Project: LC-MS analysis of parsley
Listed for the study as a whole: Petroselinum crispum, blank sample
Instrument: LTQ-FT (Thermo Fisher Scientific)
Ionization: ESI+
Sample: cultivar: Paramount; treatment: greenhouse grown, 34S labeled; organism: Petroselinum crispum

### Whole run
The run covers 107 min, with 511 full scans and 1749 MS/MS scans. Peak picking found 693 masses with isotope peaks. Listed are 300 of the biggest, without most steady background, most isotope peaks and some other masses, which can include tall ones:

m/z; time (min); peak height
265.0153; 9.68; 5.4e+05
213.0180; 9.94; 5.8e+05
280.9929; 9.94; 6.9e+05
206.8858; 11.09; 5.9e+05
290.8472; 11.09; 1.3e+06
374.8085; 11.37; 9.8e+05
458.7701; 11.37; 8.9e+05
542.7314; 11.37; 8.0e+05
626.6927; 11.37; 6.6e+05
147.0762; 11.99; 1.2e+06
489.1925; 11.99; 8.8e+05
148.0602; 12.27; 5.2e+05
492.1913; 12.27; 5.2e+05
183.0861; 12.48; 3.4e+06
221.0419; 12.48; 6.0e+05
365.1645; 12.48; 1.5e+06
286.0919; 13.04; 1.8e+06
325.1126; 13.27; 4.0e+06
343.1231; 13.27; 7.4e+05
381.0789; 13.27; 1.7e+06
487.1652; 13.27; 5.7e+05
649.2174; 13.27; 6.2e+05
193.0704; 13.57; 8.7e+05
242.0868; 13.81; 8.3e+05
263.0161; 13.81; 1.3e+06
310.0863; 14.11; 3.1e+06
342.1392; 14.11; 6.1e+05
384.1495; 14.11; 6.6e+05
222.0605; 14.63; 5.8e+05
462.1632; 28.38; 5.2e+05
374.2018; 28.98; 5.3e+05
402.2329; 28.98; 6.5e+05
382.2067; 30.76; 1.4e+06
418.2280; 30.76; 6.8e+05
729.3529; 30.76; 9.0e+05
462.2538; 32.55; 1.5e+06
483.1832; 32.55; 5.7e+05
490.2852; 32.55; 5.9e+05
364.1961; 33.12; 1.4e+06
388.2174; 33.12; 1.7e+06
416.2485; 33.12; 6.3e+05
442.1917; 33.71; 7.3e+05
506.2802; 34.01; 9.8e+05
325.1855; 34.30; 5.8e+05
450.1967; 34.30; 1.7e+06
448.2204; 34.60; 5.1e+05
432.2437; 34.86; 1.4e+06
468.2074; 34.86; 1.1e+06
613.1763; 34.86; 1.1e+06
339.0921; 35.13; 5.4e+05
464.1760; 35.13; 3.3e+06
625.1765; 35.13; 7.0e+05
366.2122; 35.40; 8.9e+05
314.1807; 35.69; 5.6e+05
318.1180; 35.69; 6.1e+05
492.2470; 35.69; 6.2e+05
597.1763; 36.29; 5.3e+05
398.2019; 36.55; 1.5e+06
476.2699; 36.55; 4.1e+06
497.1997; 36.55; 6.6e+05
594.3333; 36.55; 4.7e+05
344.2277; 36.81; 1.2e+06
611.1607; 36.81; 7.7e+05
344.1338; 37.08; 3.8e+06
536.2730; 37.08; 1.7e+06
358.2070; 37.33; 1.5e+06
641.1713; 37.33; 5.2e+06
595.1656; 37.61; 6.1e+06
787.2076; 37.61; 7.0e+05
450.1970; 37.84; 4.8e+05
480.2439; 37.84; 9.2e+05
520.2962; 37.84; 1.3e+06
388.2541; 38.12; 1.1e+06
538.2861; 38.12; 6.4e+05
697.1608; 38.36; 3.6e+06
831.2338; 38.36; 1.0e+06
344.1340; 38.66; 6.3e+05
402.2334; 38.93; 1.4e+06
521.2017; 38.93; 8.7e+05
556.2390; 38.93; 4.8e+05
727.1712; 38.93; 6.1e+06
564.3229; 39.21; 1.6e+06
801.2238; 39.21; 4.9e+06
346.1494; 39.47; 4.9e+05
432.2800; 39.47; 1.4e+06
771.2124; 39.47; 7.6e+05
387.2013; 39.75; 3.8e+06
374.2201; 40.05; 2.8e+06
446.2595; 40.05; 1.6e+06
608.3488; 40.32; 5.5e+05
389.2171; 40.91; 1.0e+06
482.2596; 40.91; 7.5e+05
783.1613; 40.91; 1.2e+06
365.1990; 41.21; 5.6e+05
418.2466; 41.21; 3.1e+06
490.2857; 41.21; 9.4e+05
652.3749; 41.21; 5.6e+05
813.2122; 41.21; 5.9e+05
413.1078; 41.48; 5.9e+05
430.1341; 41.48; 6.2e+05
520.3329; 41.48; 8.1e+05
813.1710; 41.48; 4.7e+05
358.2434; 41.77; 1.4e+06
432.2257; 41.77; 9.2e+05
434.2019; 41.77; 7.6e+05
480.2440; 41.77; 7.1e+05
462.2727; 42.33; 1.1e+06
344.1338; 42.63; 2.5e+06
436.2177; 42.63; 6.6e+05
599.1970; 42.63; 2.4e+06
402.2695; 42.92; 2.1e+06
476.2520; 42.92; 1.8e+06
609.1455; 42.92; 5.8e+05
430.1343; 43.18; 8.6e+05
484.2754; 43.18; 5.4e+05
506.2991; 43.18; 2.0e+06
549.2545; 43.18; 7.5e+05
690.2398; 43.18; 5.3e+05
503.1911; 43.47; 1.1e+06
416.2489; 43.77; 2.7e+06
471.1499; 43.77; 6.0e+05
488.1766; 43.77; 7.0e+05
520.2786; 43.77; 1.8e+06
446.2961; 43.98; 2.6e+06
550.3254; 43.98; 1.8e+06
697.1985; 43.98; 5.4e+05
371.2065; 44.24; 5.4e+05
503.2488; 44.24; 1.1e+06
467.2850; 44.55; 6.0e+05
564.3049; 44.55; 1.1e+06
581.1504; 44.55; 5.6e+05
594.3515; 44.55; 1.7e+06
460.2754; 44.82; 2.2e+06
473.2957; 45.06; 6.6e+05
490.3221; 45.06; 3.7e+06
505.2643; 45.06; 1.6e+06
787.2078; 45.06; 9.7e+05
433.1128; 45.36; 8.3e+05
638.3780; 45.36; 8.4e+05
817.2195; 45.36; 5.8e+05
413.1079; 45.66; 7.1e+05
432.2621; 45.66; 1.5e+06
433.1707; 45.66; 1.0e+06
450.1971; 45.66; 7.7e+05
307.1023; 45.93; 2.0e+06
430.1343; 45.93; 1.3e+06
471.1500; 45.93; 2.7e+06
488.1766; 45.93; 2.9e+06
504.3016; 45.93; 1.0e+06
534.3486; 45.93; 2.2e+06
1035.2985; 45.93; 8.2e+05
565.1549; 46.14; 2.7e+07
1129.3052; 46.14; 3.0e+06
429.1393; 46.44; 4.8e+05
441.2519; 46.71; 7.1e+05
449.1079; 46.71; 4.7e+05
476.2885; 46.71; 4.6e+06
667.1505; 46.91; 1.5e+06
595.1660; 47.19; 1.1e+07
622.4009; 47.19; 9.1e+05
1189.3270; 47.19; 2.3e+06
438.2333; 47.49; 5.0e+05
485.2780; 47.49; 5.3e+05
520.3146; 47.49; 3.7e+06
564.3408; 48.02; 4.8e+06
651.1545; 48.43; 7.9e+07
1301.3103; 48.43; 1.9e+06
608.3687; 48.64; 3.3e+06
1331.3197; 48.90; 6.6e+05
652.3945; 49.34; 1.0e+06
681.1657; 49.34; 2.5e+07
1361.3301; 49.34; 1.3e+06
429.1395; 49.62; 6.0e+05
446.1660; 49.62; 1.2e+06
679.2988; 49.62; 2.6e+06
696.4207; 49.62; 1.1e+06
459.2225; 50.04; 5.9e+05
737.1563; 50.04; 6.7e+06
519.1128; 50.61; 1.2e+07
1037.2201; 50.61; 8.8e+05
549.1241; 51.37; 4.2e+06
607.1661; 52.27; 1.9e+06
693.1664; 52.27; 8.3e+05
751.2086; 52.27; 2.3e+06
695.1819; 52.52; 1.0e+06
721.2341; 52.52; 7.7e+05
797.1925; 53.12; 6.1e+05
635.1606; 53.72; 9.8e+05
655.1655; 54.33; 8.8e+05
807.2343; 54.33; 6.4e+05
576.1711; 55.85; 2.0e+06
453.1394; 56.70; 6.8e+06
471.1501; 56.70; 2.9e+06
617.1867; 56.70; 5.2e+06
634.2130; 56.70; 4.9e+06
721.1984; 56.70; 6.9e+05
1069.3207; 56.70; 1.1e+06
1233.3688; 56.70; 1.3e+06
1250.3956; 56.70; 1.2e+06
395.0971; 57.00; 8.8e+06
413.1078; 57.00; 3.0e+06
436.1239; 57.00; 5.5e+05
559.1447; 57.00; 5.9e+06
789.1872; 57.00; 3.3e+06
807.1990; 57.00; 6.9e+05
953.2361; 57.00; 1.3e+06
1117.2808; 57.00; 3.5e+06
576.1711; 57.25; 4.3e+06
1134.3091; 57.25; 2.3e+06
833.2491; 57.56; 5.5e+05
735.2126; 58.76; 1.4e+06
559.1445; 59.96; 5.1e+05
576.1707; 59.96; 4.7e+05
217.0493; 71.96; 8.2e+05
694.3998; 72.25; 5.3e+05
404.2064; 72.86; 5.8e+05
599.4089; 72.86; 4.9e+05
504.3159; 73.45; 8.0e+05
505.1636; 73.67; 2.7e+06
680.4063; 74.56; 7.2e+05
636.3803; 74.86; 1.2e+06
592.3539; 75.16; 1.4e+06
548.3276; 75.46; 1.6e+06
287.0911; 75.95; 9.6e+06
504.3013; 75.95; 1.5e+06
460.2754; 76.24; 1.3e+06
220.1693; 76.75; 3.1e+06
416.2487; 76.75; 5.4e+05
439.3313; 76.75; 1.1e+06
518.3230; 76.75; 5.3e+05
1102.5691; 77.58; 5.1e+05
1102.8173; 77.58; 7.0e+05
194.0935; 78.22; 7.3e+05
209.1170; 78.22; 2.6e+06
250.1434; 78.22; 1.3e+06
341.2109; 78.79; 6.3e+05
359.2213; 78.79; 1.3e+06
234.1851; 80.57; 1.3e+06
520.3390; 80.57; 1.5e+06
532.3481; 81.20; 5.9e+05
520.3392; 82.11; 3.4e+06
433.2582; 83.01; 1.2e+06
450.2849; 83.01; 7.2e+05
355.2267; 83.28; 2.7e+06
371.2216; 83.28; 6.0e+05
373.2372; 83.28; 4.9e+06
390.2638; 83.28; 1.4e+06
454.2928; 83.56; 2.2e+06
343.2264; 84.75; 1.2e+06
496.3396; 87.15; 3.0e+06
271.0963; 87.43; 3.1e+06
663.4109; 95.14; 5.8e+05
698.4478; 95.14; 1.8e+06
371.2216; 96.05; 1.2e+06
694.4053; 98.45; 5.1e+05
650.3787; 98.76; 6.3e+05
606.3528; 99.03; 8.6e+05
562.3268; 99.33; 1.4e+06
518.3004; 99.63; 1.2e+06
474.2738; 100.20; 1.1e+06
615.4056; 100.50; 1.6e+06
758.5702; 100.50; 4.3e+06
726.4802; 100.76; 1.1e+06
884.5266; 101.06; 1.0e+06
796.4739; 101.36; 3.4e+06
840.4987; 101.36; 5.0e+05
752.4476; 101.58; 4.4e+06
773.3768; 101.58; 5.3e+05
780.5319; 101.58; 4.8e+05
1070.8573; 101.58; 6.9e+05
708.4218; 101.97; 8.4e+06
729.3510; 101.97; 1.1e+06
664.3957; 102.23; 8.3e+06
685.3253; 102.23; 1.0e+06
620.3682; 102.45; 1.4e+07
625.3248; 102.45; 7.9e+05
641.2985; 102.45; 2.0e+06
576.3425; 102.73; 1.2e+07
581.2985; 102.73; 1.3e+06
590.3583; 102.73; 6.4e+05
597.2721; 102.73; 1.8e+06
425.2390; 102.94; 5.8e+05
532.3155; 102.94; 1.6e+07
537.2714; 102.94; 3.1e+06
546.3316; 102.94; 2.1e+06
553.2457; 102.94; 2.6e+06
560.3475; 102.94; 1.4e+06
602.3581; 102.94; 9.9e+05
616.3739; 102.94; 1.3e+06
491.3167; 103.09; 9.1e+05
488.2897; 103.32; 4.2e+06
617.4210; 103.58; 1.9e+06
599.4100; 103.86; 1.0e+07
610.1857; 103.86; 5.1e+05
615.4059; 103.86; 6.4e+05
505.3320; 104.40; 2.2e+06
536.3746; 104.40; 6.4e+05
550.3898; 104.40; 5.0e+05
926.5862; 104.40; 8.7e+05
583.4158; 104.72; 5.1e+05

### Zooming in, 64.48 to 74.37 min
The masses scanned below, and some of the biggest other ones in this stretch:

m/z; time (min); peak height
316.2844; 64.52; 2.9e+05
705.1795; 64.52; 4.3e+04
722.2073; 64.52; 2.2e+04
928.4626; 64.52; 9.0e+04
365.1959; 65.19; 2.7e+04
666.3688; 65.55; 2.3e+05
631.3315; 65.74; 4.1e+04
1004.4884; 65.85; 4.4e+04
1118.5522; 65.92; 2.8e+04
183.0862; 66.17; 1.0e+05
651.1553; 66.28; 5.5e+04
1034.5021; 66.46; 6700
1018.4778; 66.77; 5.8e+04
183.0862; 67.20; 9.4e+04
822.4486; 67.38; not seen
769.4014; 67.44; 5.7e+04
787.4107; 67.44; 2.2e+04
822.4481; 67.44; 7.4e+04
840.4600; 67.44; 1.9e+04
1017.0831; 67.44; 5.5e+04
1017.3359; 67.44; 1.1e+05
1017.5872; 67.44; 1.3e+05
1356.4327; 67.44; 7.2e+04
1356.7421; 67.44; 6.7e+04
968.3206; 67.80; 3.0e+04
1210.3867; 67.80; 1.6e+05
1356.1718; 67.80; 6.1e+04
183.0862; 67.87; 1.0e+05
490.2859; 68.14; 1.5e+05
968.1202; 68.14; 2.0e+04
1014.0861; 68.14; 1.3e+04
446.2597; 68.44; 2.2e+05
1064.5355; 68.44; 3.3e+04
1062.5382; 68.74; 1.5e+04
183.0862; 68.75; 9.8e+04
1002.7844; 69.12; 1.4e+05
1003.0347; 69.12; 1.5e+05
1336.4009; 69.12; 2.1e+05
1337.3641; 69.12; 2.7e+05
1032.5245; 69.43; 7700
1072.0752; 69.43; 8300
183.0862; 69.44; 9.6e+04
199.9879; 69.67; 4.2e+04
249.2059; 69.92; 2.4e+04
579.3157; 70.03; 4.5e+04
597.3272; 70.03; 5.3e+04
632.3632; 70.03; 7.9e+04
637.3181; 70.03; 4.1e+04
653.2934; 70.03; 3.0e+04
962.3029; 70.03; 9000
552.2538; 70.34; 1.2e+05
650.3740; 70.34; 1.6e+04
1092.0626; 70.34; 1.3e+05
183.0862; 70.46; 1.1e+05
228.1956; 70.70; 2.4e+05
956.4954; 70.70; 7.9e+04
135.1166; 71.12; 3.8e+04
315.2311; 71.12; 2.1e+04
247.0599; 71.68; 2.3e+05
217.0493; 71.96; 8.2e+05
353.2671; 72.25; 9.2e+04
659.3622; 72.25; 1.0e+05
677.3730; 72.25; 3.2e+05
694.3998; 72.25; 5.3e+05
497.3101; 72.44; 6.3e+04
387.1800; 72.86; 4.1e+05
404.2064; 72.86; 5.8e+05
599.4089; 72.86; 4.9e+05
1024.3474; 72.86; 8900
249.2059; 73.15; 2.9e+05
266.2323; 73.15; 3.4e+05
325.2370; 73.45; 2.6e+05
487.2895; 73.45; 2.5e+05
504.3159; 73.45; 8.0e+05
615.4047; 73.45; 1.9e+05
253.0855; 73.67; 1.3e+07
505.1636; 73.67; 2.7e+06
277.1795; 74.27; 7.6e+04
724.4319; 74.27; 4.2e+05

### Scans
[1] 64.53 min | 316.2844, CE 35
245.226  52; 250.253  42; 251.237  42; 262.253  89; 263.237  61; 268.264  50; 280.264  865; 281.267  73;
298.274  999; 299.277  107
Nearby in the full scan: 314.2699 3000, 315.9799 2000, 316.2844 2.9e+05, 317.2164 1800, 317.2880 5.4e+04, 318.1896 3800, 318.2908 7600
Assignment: C18H38NO3+; most likely C18H37NO3 as [M+H]+. No structure assigned.
Peaks: 298.274 C18H36NO2+ | 280.264 C18H34NO+ | 268.264 C17H34NO+ | 263.237 C18H31O+ | 262.253 C18H32N+ | 251.237 C17H31O+ | 250.253 C17H32N+ | 245.226 C18H29+

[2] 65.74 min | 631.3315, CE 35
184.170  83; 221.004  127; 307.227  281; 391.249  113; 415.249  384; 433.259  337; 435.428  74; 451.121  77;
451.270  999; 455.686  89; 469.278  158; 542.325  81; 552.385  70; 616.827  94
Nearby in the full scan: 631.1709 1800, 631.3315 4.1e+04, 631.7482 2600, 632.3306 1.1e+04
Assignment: Ion formula probably C31H51O13+.
Peaks: 469.278 C25H41O8+ | 451.270 C25H39O7+ | 433.259 C25H37O6+ | 391.249 C23H35O5+ | 307.227 C19H31O3+

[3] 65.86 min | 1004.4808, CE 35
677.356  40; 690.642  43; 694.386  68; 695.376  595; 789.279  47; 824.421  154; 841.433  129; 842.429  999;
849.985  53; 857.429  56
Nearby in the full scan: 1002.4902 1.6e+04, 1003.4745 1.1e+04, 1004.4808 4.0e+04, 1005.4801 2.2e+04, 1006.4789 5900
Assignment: Precursor loses C6H10O5 to 842.429, C6H12O6 to 824.421. No confident formula. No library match.

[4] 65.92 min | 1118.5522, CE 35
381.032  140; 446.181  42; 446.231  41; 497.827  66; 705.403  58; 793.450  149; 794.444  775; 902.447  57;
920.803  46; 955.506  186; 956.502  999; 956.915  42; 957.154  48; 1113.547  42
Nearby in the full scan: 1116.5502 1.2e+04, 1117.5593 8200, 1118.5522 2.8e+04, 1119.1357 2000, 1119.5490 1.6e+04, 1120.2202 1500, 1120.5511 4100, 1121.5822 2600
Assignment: Precursor loses C6H10O5 to 956.502, C12H20O10 to 794.444. No confident formula. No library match.

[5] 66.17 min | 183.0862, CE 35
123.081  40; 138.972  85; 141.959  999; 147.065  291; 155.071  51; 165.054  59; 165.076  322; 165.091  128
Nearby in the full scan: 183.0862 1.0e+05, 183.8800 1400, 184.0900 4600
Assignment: The ion is C6H15O6+. Much of the strong signal is not assigned to this ion.

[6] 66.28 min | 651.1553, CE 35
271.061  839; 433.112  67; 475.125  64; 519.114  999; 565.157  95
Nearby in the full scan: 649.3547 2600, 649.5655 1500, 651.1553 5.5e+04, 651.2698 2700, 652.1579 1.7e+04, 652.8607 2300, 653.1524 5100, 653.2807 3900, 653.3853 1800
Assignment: C29H31O17+; most likely C29H30O17 as [M+H]+. No structure assigned.
Peaks: 565.157 C26H29O14+ | 519.114 C24H23O13+ | 475.125 C23H23O11+ | 433.112 C21H21O10+ | 271.061 C15H11O5+

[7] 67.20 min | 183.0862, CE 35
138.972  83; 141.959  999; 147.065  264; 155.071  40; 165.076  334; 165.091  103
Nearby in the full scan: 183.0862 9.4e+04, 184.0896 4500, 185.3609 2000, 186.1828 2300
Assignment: The ion is C6H15O6+. Much of the strong signal is not assigned to this ion.

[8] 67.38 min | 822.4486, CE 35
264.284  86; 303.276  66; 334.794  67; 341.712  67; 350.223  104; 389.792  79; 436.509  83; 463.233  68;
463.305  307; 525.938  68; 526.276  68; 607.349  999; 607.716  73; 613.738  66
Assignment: Ion formula probably C39H68NO17+.

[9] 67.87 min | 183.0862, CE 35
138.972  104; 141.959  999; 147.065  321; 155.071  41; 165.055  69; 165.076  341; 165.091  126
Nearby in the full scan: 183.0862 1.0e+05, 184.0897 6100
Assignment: The ion is C6H15O6+. Much of the strong signal is not assigned to this ion.

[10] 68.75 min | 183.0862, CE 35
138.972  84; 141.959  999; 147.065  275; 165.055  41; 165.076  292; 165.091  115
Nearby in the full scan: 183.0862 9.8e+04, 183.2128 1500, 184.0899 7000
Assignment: The ion is C6H15O6+. Much of the strong signal is not assigned to this ion.

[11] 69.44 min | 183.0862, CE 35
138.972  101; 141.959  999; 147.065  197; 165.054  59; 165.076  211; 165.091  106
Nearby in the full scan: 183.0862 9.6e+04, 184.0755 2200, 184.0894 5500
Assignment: The ion is C6H15O6+. Much of the strong signal is not assigned to this ion.

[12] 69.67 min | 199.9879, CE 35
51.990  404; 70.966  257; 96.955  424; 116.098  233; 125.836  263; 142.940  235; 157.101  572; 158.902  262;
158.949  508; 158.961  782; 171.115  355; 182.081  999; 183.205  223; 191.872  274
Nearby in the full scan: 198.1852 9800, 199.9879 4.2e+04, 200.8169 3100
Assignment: Likely inorganic or metal-containing ion.

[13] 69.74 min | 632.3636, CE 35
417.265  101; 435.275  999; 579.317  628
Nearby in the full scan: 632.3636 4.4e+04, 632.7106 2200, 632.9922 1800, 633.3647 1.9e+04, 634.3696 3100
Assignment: Tentative formulas, best first: C31H54NO12+ 0.24. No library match.

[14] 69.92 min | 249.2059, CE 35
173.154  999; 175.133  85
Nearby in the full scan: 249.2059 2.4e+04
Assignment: C13H29O4+; most likely C13H28O4 as [M+H]+. No structure assigned.
Peaks: 175.133 C9H19O3+ | 173.154 C10H21O2+

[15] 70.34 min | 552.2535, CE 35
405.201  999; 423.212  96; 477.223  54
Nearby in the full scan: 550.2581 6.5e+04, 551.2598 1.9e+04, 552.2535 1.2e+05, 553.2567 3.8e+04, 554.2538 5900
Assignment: Tentative formulas, best first: C28H43NO6PS+ 0.10. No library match.

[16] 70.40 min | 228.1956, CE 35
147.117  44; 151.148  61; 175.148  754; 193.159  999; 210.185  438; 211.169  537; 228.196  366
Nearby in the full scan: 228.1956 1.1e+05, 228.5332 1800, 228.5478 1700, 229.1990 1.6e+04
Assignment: C13H26NO2+; most likely C13H25NO2 as [M+H]+. No structure assigned. Class: Fatty Acyls.
Peaks: 228.196 precursor | 211.169 C13H23O2+ | 210.185 C13H24NO+ | 193.159 C13H21O+ | 175.148 C13H19+ | 151.148 C11H19+ | 147.117 C11H15+
Possible structures for C13H25NO2 [M+H]+ (probability): 0.52 13-aminotridec-8-enoic acid, NCCCCC=CCCCCCCC(=O)O | 0.48 not listed

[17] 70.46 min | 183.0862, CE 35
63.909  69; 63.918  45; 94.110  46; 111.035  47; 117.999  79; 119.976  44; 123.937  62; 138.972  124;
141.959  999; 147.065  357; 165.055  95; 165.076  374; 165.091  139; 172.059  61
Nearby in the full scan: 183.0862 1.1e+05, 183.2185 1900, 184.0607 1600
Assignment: The ion is C6H15O6+. Much of the strong signal is not assigned to this ion.

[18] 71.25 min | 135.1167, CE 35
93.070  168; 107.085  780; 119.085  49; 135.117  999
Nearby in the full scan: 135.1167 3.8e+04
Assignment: The ion is C10H15+.
Peaks: 135.117 precursor | 119.085 C9H11+ | 107.085 C8H11+ | 93.070 C7H9+
Possible structures (probability): 0.12 Carveol, C=C(C)C1CC=C(C)C(O)C1 as [M+H-H2O]+ | 0.07 Pinocarveol, C=C1C(O)CC2CC1C2(C)C as [M+H-H2O]+ | 0.06 Myrtenol, CC1(C)C2CC=C(CO)C1C2 as [M+H-H2O]+ | 0.04 p-Mentha-1,3,8-triene, C=C(C)C1=CC=C(C)CC1 as [M+H]+ | 0.04 C=C(C)C1CCC(C)=CC1O as [M+H-H2O]+ | 0.67 not listed

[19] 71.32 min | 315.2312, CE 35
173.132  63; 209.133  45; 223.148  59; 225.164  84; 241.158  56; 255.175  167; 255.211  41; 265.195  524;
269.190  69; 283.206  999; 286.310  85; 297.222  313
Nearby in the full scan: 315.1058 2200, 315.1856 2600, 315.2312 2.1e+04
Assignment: The ion is C21H31O2+.
Peaks: 297.222 C21H29O+ | 283.206 C20H27O+ | 269.190 C19H25O+ | 265.195 C20H25+ | 255.211 C19H27+ | 255.175 C18H23O+ | 241.158 C17H21O+ | 225.164 C17H21+ | 173.132 C13H17+

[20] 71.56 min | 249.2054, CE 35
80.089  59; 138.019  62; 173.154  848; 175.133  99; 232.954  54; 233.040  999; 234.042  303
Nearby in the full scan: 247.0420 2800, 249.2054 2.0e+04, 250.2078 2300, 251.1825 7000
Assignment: The ion is C13H29O4+. This scan alone may not settle the call. Much of the strong signal is not assigned to this ion.

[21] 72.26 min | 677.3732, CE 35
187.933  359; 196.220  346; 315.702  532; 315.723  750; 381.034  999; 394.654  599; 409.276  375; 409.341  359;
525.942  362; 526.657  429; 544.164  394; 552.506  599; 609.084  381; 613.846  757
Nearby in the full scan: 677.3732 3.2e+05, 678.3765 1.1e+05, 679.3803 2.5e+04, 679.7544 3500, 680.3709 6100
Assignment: Ion formula probably C33H57O14+. Another ion of the same compound would help confirm this. Much of the strong signal is not assigned to this ion.

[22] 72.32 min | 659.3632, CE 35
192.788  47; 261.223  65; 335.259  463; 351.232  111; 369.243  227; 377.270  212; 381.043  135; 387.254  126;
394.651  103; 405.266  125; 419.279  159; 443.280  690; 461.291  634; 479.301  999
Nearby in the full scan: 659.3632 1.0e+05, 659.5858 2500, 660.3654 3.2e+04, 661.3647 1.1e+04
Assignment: Ion formula probably C33H55O13+. Class: Steroids and steroid derivatives.
Peaks: 479.301 C27H43O7+ | 461.291 C27H41O6+ | 419.279 C25H39O5+ | 387.254 C24H35O4+ | 377.270 C23H37O4+ | 351.232 C24H31O2+ | 335.259 C21H35O3+

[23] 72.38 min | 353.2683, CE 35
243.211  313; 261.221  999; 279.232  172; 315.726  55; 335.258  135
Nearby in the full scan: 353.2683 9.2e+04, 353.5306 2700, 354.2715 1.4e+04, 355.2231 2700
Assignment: C21H37O4+; most likely C21H36O4 as [M+H]+. No structure assigned. Class: Glycerolipids.
Peaks: 335.258 C21H35O3+ | 279.232 C18H31O2+ | 261.221 C18H29O+ | 243.211 C18H27+

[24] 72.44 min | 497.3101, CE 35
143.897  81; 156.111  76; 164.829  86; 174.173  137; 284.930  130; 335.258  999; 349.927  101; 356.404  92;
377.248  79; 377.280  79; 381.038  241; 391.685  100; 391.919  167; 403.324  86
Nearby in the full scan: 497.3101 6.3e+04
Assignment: Ion formula probably C27H45O8+.
Peaks: 377.248 C26H33O2+ | 335.258 C21H35O3+

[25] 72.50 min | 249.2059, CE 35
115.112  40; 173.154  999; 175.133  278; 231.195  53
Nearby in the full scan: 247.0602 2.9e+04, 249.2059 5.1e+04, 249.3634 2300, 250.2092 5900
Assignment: C13H29O4+; most likely C13H28O4 as [M+H]+. No structure assigned. Class: Organooxygen compounds.
Peaks: 231.195 C13H27O3+ | 175.133 C9H19O3+ | 173.154 C10H21O2+ | 115.112 C7H15O+

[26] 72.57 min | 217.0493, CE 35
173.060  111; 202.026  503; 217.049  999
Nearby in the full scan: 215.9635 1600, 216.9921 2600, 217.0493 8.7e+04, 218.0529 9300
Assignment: [M+H]+ of C12H8O4; a weak lead is Isobergaptene, COc1cc2occc2c2oc(=O)ccc12 or something close to it.
Peaks: 217.049 precursor | 202.026 C11H6O4+• | 173.060 C11H9O2+

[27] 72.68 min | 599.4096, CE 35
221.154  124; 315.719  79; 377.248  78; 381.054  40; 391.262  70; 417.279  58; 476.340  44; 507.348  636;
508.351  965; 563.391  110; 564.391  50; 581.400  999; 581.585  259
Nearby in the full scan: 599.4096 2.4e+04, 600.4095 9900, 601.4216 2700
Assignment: Ion formula probably C40H55O4+.
Peaks: 581.400 C40H53O3+ | 563.391 C40H51O2+ | 507.348 C33H47O4+ | 417.279 C29H37O2+ | 391.262 C27H35O2+ | 377.248 C26H33O2+ | 221.154 C14H21O2+

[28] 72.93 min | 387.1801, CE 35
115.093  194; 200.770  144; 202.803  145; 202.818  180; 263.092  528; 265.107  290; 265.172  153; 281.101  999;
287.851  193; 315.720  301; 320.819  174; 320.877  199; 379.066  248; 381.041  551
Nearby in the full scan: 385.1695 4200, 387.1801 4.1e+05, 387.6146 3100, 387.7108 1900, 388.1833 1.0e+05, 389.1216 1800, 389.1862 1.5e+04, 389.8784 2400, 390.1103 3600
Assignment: Ion formula probably C22H27O6+. Much of the strong signal is not assigned to this ion.

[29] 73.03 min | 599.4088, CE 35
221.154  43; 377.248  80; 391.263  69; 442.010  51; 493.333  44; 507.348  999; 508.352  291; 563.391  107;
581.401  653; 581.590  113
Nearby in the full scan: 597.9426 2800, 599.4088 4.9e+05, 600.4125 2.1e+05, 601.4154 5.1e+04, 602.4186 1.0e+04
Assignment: Ion formula probably C40H55O4+.
Peaks: 581.401 C40H53O3+ | 563.391 C40H51O2+ | 507.348 C33H47O4+ | 493.333 C32H45O4+ | 391.263 C27H35O2+ | 377.248 C26H33O2+ | 221.154 C14H21O2+

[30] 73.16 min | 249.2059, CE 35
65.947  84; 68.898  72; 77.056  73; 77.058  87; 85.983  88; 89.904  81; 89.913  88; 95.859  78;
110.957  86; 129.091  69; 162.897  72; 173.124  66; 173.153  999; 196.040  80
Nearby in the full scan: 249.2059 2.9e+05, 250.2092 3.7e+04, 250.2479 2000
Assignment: Ion formula probably C13H29O4+.
Peaks: 173.153 C10H21O2+ | 129.091 C7H13O2+

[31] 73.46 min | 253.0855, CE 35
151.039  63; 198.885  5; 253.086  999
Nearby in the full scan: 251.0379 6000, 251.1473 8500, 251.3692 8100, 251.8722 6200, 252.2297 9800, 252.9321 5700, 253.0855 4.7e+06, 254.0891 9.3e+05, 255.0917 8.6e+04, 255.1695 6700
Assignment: C16H13O3+; most likely C16H12O3 as [M+H]+. No structure assigned. This scan alone may not settle the call.
Peaks: 253.086 precursor | 151.039 C8H7O3+

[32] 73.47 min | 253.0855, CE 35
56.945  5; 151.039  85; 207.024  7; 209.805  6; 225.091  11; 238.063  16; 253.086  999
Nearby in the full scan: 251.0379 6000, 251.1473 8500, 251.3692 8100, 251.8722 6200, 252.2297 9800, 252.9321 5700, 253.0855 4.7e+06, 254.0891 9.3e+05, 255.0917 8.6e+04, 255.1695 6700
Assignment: The ion is C16H13O3+.
Peaks: 253.086 precursor | 238.063 C15H10O3+• | 225.091 C15H13O2+ | 151.039 C8H7O3+

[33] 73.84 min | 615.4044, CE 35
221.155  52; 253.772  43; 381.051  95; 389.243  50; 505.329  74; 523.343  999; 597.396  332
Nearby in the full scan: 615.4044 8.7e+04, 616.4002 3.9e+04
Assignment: Precursor loses H2O to 597.396. Tentative formulas, best first: C32H59N2O7S+ 0.31. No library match.

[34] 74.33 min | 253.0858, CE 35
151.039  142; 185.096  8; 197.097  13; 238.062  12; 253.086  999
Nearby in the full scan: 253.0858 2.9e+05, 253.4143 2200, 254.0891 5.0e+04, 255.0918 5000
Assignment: The ion is C16H13O3+.
Peaks: 253.086 precursor | 197.097 C14H13O+ | 151.039 C8H7O3+

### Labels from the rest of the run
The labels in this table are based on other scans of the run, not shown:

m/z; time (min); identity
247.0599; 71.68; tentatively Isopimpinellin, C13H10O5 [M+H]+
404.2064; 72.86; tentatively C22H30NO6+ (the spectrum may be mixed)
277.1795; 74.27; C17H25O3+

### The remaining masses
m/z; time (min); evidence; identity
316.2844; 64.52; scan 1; probably C18H37NO3 [M+H]+
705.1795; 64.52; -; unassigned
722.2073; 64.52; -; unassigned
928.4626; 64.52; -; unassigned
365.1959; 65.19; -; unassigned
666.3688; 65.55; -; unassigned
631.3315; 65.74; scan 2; tentatively C31H51O13+
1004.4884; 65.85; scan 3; unassigned
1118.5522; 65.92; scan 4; unassigned
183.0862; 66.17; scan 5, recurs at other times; probably C6H15O6+ (the spectrum may be mixed) (perhaps background, or a peak's tail)
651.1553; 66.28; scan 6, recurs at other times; probably C29H30O17 [M+H]+ (perhaps background, or a peak's tail)
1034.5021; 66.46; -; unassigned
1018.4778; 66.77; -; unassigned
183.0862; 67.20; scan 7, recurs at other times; probably C6H15O6+ (the spectrum may be mixed) (perhaps background, or a peak's tail)
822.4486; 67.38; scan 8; tentatively C39H68NO17+ (not in the survey scan, so doubtful)
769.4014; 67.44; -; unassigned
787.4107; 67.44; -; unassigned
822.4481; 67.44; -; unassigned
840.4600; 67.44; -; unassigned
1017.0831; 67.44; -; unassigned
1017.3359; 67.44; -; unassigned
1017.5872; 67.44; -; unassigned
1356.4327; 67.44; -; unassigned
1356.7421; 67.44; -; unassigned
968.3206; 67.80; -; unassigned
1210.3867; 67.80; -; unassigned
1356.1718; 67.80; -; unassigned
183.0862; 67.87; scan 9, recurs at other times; probably C6H15O6+ (the spectrum may be mixed) (perhaps background, or a peak's tail)
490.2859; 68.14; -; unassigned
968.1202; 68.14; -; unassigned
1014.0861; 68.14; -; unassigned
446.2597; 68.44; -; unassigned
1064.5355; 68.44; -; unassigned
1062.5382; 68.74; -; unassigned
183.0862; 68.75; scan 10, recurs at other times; probably C6H15O6+ (the spectrum may be mixed) (perhaps background, or a peak's tail)
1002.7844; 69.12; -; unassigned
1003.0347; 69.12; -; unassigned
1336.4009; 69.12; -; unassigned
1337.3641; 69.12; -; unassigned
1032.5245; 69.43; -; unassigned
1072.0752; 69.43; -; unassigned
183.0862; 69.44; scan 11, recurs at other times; probably C6H15O6+ (the spectrum may be mixed) (perhaps background, or a peak's tail)
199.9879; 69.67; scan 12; probably an inorganic or metal-containing ion
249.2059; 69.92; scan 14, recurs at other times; probably C13H28O4 [M+H]+ (perhaps background, or a peak's tail)
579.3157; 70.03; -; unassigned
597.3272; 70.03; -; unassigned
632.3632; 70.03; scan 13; unassigned
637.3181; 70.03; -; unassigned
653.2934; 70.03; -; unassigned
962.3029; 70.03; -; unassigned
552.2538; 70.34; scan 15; unassigned
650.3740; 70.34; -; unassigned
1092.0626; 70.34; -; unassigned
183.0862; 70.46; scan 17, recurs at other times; probably C6H15O6+ (the spectrum may be mixed) (perhaps background, or a peak's tail)
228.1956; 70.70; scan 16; probably C13H25NO2 [M+H]+
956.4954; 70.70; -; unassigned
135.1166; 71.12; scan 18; C10H15+
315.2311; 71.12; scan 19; C21H31O2+
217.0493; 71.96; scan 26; tentatively Isobergaptene or an isomer, C12H8O4 [M+H]+
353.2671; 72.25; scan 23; probably C21H36O4 [M+H]+
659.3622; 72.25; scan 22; tentatively C33H55O13+
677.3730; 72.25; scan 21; tentatively C33H57O14+ (the spectrum may be mixed)
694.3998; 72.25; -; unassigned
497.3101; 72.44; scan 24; tentatively C27H45O8+
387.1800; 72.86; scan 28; tentatively C22H27O6+ (the spectrum may be mixed)
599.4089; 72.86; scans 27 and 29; tentatively C40H55O4+
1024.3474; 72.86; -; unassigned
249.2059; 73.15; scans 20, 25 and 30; probably C13H28O4 [M+H]+
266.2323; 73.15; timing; probably [M+NH4]+ of the molecule that gives 249.2059 (C13H28O4)
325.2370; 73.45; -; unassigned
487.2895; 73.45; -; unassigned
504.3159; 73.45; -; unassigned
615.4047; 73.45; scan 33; unassigned
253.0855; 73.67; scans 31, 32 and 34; probably C16H12O3 [M+H]+
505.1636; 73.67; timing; probably [2M+H]+ of the molecule that gives 253.0855 (C16H12O3)
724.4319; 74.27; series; likely a PEG-type polymer or detergent, one of a series with steps of C2H4O

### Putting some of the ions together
- At 73.15 min, 2 masses probably come from one molecule, C13H28O4: 249.2059 [M+H]+ and 266.2323 [M+NH4]+.
- At 73.67 min, 2 masses probably come from one molecule, C16H12O3: 253.0855 [M+H]+ and 505.1636 [2M+H]+.